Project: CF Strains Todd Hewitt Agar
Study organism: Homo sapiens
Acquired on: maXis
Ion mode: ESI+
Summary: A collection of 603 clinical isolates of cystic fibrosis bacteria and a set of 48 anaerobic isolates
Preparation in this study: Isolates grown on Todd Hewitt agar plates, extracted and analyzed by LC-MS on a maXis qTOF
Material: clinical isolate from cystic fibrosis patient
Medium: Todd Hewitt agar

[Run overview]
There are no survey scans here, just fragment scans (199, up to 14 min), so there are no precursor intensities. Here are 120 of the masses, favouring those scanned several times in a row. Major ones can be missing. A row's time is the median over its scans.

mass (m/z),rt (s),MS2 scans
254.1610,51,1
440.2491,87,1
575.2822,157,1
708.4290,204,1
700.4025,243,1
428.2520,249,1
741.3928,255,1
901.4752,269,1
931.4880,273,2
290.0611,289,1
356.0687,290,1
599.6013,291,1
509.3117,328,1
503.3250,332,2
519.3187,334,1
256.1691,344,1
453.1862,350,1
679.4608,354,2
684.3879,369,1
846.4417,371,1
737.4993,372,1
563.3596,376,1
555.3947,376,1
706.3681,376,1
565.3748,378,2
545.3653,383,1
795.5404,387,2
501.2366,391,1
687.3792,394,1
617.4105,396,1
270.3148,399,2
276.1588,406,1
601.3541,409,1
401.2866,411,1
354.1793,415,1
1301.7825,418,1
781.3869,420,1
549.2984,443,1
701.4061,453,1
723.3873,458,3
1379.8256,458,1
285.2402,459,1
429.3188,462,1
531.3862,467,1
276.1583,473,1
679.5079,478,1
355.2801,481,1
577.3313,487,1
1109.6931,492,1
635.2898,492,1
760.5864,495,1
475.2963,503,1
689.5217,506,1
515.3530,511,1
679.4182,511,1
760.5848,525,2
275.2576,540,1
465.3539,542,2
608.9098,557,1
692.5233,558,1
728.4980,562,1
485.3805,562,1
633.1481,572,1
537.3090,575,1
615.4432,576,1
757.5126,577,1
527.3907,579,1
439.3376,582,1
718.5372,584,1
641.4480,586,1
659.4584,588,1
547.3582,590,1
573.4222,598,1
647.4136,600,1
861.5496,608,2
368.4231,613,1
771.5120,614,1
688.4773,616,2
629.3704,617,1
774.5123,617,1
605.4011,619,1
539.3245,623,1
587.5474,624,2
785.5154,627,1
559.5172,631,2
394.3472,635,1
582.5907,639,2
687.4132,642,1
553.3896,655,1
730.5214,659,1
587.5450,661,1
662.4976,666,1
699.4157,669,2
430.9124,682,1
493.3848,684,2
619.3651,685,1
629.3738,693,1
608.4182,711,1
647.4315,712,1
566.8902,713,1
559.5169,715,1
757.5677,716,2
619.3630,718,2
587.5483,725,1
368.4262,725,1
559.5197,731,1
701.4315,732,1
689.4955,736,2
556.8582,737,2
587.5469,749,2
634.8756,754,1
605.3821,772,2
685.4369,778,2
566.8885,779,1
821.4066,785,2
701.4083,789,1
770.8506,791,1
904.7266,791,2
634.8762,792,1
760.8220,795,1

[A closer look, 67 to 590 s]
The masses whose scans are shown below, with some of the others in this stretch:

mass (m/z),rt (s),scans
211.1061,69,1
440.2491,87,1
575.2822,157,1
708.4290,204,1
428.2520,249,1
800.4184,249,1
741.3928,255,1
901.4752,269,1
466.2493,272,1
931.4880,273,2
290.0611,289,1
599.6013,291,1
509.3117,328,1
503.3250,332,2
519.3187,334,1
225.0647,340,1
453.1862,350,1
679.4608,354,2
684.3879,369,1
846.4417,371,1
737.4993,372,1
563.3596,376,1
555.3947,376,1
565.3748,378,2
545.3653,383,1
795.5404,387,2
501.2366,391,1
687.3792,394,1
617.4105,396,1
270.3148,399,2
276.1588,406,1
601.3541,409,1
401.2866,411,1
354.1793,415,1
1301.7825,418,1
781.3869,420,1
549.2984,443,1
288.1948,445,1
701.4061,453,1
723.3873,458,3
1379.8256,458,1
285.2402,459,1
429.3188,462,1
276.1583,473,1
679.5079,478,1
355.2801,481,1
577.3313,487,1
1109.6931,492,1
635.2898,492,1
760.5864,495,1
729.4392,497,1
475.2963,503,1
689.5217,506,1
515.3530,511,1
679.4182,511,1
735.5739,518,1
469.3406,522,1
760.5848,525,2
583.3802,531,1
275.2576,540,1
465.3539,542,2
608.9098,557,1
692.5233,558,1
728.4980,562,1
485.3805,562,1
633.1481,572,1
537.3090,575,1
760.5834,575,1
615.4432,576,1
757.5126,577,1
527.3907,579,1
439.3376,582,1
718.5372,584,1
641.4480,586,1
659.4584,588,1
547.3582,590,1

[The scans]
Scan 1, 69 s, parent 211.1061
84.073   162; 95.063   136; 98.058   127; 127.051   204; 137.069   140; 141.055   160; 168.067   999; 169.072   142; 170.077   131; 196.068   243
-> Unknown.

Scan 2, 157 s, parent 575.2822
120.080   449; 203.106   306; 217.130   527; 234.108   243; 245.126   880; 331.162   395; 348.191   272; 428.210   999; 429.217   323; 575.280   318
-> Tentative composition C27H39N6O8+. This spectrum alone may not be enough to confirm it. Estimated probability 0.65.
Peaks: 120.080 C8H10N+ | 203.106 C13H15O2+ | 234.108 C8H16N3O5+ | 245.126 C14H17N2O2+ | 348.191 C18H26N3O4+ | 575.280 C27H39N6O8+ (precursor)
Possible structures for C27H38N6O8 [M+H]+ (probability): NC(=O)CCC(NC(=O)C1CCCN1C(=O)C1CCCN1C(=O)C(N)Cc1ccccc1)C(=O)NC(CO)C(=O)O 46% | something else 54%

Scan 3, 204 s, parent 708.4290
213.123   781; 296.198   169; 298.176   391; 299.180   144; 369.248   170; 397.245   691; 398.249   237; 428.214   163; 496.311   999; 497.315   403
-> [M+H]+ of C34H57N7O9; probably CC(C)C(NC(=O)C(NC(=O)C1CCCN1C(=O)C(N)C(C)O)C(C)C)C(=O)NC(C(=O)N1CCCC1C(=O)N1CCCC1C(=O)O)C(C)C or a near isomer. Estimated probability 0.77. Class: Polypeptides.
Peaks: 213.123 C10H17N2O3+

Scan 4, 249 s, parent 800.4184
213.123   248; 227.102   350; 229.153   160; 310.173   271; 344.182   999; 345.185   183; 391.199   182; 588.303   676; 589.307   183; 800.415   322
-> Unknown.

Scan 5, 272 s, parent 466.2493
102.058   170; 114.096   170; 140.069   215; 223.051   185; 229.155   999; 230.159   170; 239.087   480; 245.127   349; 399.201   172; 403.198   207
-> Unknown.

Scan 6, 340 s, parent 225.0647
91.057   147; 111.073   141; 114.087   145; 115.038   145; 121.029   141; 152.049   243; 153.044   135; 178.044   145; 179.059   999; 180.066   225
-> Tentatively phenazine-1-carboxylic acid, O=C(O)c1cccc2nc3ccccc3nc12 (C13H8N2O2, [M+H]+).

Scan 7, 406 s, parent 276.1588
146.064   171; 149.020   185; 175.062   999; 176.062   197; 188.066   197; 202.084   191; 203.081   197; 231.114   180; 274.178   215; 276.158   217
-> Composition C16H22NO3+; not identified further. This scan alone may not settle the call. Some main peaks are unassigned, so the spectrum may be mixed.

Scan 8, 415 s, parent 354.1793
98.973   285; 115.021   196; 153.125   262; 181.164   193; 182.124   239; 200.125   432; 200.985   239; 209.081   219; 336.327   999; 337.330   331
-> Unassigned.

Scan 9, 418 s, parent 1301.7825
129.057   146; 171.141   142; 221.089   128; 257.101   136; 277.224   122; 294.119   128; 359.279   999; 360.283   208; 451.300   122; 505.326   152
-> Ion C64H117O26+, likely [M+H]+ of C64H116O26; structure open. This scan alone may not settle the call. Estimated probability 0.75.
Peaks: 257.101 C12H17O6+ | 359.279 C20H39O5+ | 505.326 C33H45O4+

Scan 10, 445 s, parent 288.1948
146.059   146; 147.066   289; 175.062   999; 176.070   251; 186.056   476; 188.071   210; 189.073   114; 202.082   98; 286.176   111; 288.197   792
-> Composition C18H26NO2+; not identified further. Estimated probability 1.00.
Peaks: 146.059 C9H8NO+ | 176.070 C10H10NO2+ | 188.071 C11H10NO2+ | 288.197 C18H26NO2+ (precursor)

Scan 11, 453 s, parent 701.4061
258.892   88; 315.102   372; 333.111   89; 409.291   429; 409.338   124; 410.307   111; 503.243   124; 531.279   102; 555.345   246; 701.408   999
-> Tentative composition C34H62NaO13+. This scan alone may not settle the call. Estimated probability 0.81.
Peaks: 555.345 C28H52NaO9+ | 701.408 C34H62NaO13+ (precursor)

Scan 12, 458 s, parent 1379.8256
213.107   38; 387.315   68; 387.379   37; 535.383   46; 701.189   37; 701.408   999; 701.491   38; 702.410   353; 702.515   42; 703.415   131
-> Tentative composition C68H124NaO26+. Another ion of the same compound would help confirm this. Some main peaks are unassigned, so the spectrum may be mixed.

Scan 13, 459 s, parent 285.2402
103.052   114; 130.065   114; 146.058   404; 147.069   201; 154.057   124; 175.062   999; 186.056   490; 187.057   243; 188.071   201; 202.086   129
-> Unknown.

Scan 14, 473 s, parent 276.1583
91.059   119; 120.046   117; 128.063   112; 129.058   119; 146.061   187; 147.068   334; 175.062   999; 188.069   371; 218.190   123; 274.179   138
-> Ion C16H22NO3+, likely [M+H]+ of C16H21NO3; structure open. Estimated probability 0.82.
Peaks: 146.061 C9H8NO+ | 188.069 C11H10NO2+

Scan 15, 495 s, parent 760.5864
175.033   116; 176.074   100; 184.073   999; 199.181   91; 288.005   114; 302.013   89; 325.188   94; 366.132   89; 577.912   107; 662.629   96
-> Fragments are those of a phosphatidylcholine. Mass fits PC 34:1, C42H82NO8P, as [M+H]+.
Peaks: 184.073 C5H15NO4P+

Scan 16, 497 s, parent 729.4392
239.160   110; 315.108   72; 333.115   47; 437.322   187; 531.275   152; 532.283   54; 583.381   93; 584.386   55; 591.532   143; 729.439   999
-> Ion C36H66NaO13+, likely [M+Na]+ of C36H66O13; structure open. This scan alone may not settle the call. Estimated probability 0.81.
Peaks: 239.160 C12H24NaO3+ | 315.108 C14H19O8+ | 729.439 C36H66NaO13+ (precursor)
Possible structures for C36H66O13 [M+Na]+ (probability): CCCCCCCCCC(CC(=O)O)OC(=O)CC(CCCCCCCCC)OC1OC(C)C(O)C(O)C1OC1OC(C)C(O)C(O)C1O 39% | something else 61%

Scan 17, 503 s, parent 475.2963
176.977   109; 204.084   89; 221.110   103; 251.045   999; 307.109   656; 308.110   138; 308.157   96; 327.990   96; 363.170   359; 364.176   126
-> Ion C28H44O4P+, likely [M+H]+ of C28H43O4P; structure open. Estimated probability 0.74.
Peaks: 251.045 C12H12O4P+ | 307.109 C16H20O4P+ | 363.170 C20H28O4P+
Possible structures for C28H43O4P [M+H]+ (probability): CC(C)(C)CC(C)(C)c1ccc(OP(=O)(O)Oc2ccc(C(C)(C)CC(C)(C)C)cc2)cc1 22% | bis(4-tert-butylphenyl) 2-ethylhexyl phosphate, CCCCC(CC)COP(=O)(Oc1ccc(C(C)(C)C)cc1)Oc1ccc(C(C)(C)C)cc1 7% | bis(2,4-ditert-butylphenyl) hydrogen phosphate, CC(C)(C)c1ccc(OP(=O)(O)Oc2ccc(C(C)(C)C)cc2C(C)(C)C)c(C(C)(C)C)c1 7% | bis(4-octylphenyl) hydrogen phosphate, CCCCCCCCc1ccc(OP(=O)(O)Oc2ccc(CCCCCCCC)cc2)cc1 4% | something else 60%

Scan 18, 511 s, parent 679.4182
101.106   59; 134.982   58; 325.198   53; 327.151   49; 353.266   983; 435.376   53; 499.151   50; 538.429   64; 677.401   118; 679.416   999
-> Tentative composition C39H60NaO8+. Another ion of the same compound would help confirm this. Estimated probability 0.72.

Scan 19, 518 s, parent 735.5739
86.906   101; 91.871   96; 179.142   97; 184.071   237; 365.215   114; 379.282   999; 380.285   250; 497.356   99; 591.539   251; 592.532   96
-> Tentative composition C42H80NaO8+. This scan alone may not settle the call. Estimated probability 0.89.
Peaks: 179.142 C12H19O+ | 365.215 C17H33O8+

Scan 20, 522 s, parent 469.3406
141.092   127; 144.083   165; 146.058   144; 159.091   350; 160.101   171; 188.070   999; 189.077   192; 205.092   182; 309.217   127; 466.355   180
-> Probably FA 18:1 amide of tryptophan, C29H44N2O3, as [M+H]+. Estimated probability 0.75.
Peaks: 141.092 C8H13O2+ | 146.058 C9H8NO+ | 159.091 C10H11N2+ | 188.070 C11H10NO2+ | 309.217 C17H29N2O3+

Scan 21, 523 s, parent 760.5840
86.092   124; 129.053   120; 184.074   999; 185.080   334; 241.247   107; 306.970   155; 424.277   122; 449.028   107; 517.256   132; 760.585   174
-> phosphatidylcholine; PC 34:1; C42H82NO8P; [M+H]+. Only the total of carbons and double bonds is known.
Peaks: 129.053 C6H9O3+ | 760.585 C42H83NO8P+ (precursor)

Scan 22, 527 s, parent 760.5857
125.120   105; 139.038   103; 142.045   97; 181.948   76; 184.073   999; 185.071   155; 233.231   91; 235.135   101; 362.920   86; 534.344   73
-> phosphatidylcholine; PC 34:1; C42H82NO8P; [M+H]+.
Peaks: 139.038 C7H7O3+ | 181.948 C2HNO7P+ | 184.073 C5H15NO4P+

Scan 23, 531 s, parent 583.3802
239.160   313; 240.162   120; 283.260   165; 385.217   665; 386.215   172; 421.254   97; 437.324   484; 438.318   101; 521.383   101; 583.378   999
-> Neutral losses: C6H10O4 to 437.324.

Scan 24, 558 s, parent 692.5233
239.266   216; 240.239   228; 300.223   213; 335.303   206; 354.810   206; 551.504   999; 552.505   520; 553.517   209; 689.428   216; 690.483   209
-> Fragments are those of a phosphatidylethanolamine. Mass fits PE 32:0, C37H74NO8P, as [M+H]+. Only the total of carbons and double bonds is known.
Peaks: 551.504 C35H67O4+ | 553.517 C35H69O4+

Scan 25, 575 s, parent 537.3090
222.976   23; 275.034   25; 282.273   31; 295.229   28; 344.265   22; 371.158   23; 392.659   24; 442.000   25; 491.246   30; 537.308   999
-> Tentative composition C31H47NaO4P+. Another ion of the same compound would help confirm this.

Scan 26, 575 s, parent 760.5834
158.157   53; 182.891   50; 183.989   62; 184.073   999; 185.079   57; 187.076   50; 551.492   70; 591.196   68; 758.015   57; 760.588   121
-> Probably PC 34:1, C42H82NO8P, as [M+H]+. Estimated probability 0.75.
Peaks: 184.073 C5H15NO4P+ | 187.076 C12H11O2+ | 760.588 C42H83NO8P+ (precursor)

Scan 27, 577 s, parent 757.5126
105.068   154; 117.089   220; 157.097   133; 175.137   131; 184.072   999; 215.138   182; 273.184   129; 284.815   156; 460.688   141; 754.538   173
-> Tentative composition C40H74N2O9P+. Estimated probability 0.58.
Peaks: 105.068 C8H9+ | 117.089 C6H13O2+ | 157.097 C7H13N2O2+ | 184.072 C5H15NO4P+ | 215.138 C10H19N2O3+ | 273.184 C18H25O2+
Possible structures for C40H73N2O9P [M+H]+ (probability): SM(d17:2(4E,8Z)/5-iso PGF2VI), CCCCCCCCC=CCCC=CC(O)C(COP(=O)([O-])OCC[N+](C)(C)C)NC(=O)CC=CCC1C(O)CC(O)C1C=CC(O)CCCCC 4% | something else 96%

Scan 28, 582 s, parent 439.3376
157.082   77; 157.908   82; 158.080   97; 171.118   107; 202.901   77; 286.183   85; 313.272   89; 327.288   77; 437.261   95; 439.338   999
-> Tentative composition C24H48NaO5+. Another ion of the same compound would help confirm this.

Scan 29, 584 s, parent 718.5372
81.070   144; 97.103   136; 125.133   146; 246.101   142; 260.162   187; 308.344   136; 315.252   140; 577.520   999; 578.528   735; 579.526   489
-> PE 34:1, C39H76NO8P, [M+H]+; phosphatidylethanolamine by its class-specific fragments. Only the total of carbons and double bonds is known.
Peaks: 81.070 C6H9+ | 125.133 C9H17+ | 260.162 C16H22NO2+ | 315.252 C18H35O4+ | 577.520 C37H69O4+ | 578.528 C33H73NO4P+

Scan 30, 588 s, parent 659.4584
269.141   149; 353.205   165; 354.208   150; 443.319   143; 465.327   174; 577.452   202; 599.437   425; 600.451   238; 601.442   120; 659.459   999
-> Ion C36H64N2NaO7+, likely [M+Na]+ of C36H64N2O7; structure open. This scan alone may not settle the call. Estimated probability 0.83.
Peaks: 599.437 C34H60N2NaO5+ | 659.459 C36H64N2NaO7+ (precursor)

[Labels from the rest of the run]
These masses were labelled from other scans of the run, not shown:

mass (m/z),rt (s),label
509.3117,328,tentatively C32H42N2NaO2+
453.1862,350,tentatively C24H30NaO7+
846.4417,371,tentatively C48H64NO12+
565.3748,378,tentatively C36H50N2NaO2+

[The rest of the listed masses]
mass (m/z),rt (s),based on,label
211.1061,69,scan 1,no label
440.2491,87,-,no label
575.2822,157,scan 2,tentatively C27H39N6O8+
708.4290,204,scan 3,"likely CC(C)C(NC(=O)C(NC(=O)C1CCCN1C(=O)C(N)C(C)O)C(C)C)C(=O)NC(C(=O)N1CCCC1C(=O)N1CCCC1C(=O)O)C(C)C or an isomer, C34H57N7O9 [M+H]+"
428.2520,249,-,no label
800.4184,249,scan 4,no label
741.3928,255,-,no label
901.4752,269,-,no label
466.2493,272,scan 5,no label
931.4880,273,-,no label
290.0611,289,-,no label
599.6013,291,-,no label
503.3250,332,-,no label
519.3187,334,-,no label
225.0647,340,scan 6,"tentatively phenazine-1-carboxylic acid, C13H8N2O2 [M+H]+"
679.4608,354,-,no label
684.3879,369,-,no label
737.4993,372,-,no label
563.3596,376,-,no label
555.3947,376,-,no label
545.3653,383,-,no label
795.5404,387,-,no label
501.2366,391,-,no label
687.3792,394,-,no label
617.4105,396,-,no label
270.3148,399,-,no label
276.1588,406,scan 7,probably C16H22NO3+ (the spectrum may be mixed)
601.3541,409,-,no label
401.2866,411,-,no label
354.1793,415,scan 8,no label
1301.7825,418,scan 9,probably C64H116O26 [M+H]+
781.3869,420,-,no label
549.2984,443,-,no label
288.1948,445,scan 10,C18H26NO2+
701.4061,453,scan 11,tentatively C34H62NaO13+
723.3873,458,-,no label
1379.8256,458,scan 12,tentatively C68H124NaO26+ (the spectrum may be mixed)
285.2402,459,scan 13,no label
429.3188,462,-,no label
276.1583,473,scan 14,probably C16H21NO3 [M+H]+
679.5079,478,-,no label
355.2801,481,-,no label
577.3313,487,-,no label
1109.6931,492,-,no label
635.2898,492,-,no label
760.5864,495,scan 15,"PC 34:1, C42H82NO8P [M+H]+"
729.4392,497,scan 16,probably C36H66O13 [M+Na]+
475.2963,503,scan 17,probably C28H43O4P [M+H]+
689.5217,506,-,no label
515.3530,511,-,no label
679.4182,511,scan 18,tentatively C39H60NaO8+
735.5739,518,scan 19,tentatively C42H80NaO8+
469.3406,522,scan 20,"likely FA 18:1 amide of tryptophan, C29H44N2O3 [M+H]+"
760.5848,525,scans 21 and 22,"PC 34:1, C42H82NO8P [M+H]+"
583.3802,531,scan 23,no label
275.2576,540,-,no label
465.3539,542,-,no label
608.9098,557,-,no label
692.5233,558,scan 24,"PE 32:0, C37H74NO8P [M+H]+"
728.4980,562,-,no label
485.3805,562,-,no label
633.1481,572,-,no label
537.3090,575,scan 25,tentatively C31H47NaO4P+
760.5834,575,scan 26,"likely PC 34:1, C42H82NO8P [M+H]+"
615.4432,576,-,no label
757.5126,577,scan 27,tentatively C40H74N2O9P+
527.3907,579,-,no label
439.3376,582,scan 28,tentatively C24H48NaO5+
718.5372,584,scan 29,"PE 34:1, C39H76NO8P [M+H]+"
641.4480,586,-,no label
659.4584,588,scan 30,probably C36H64N2O7 [M+Na]+
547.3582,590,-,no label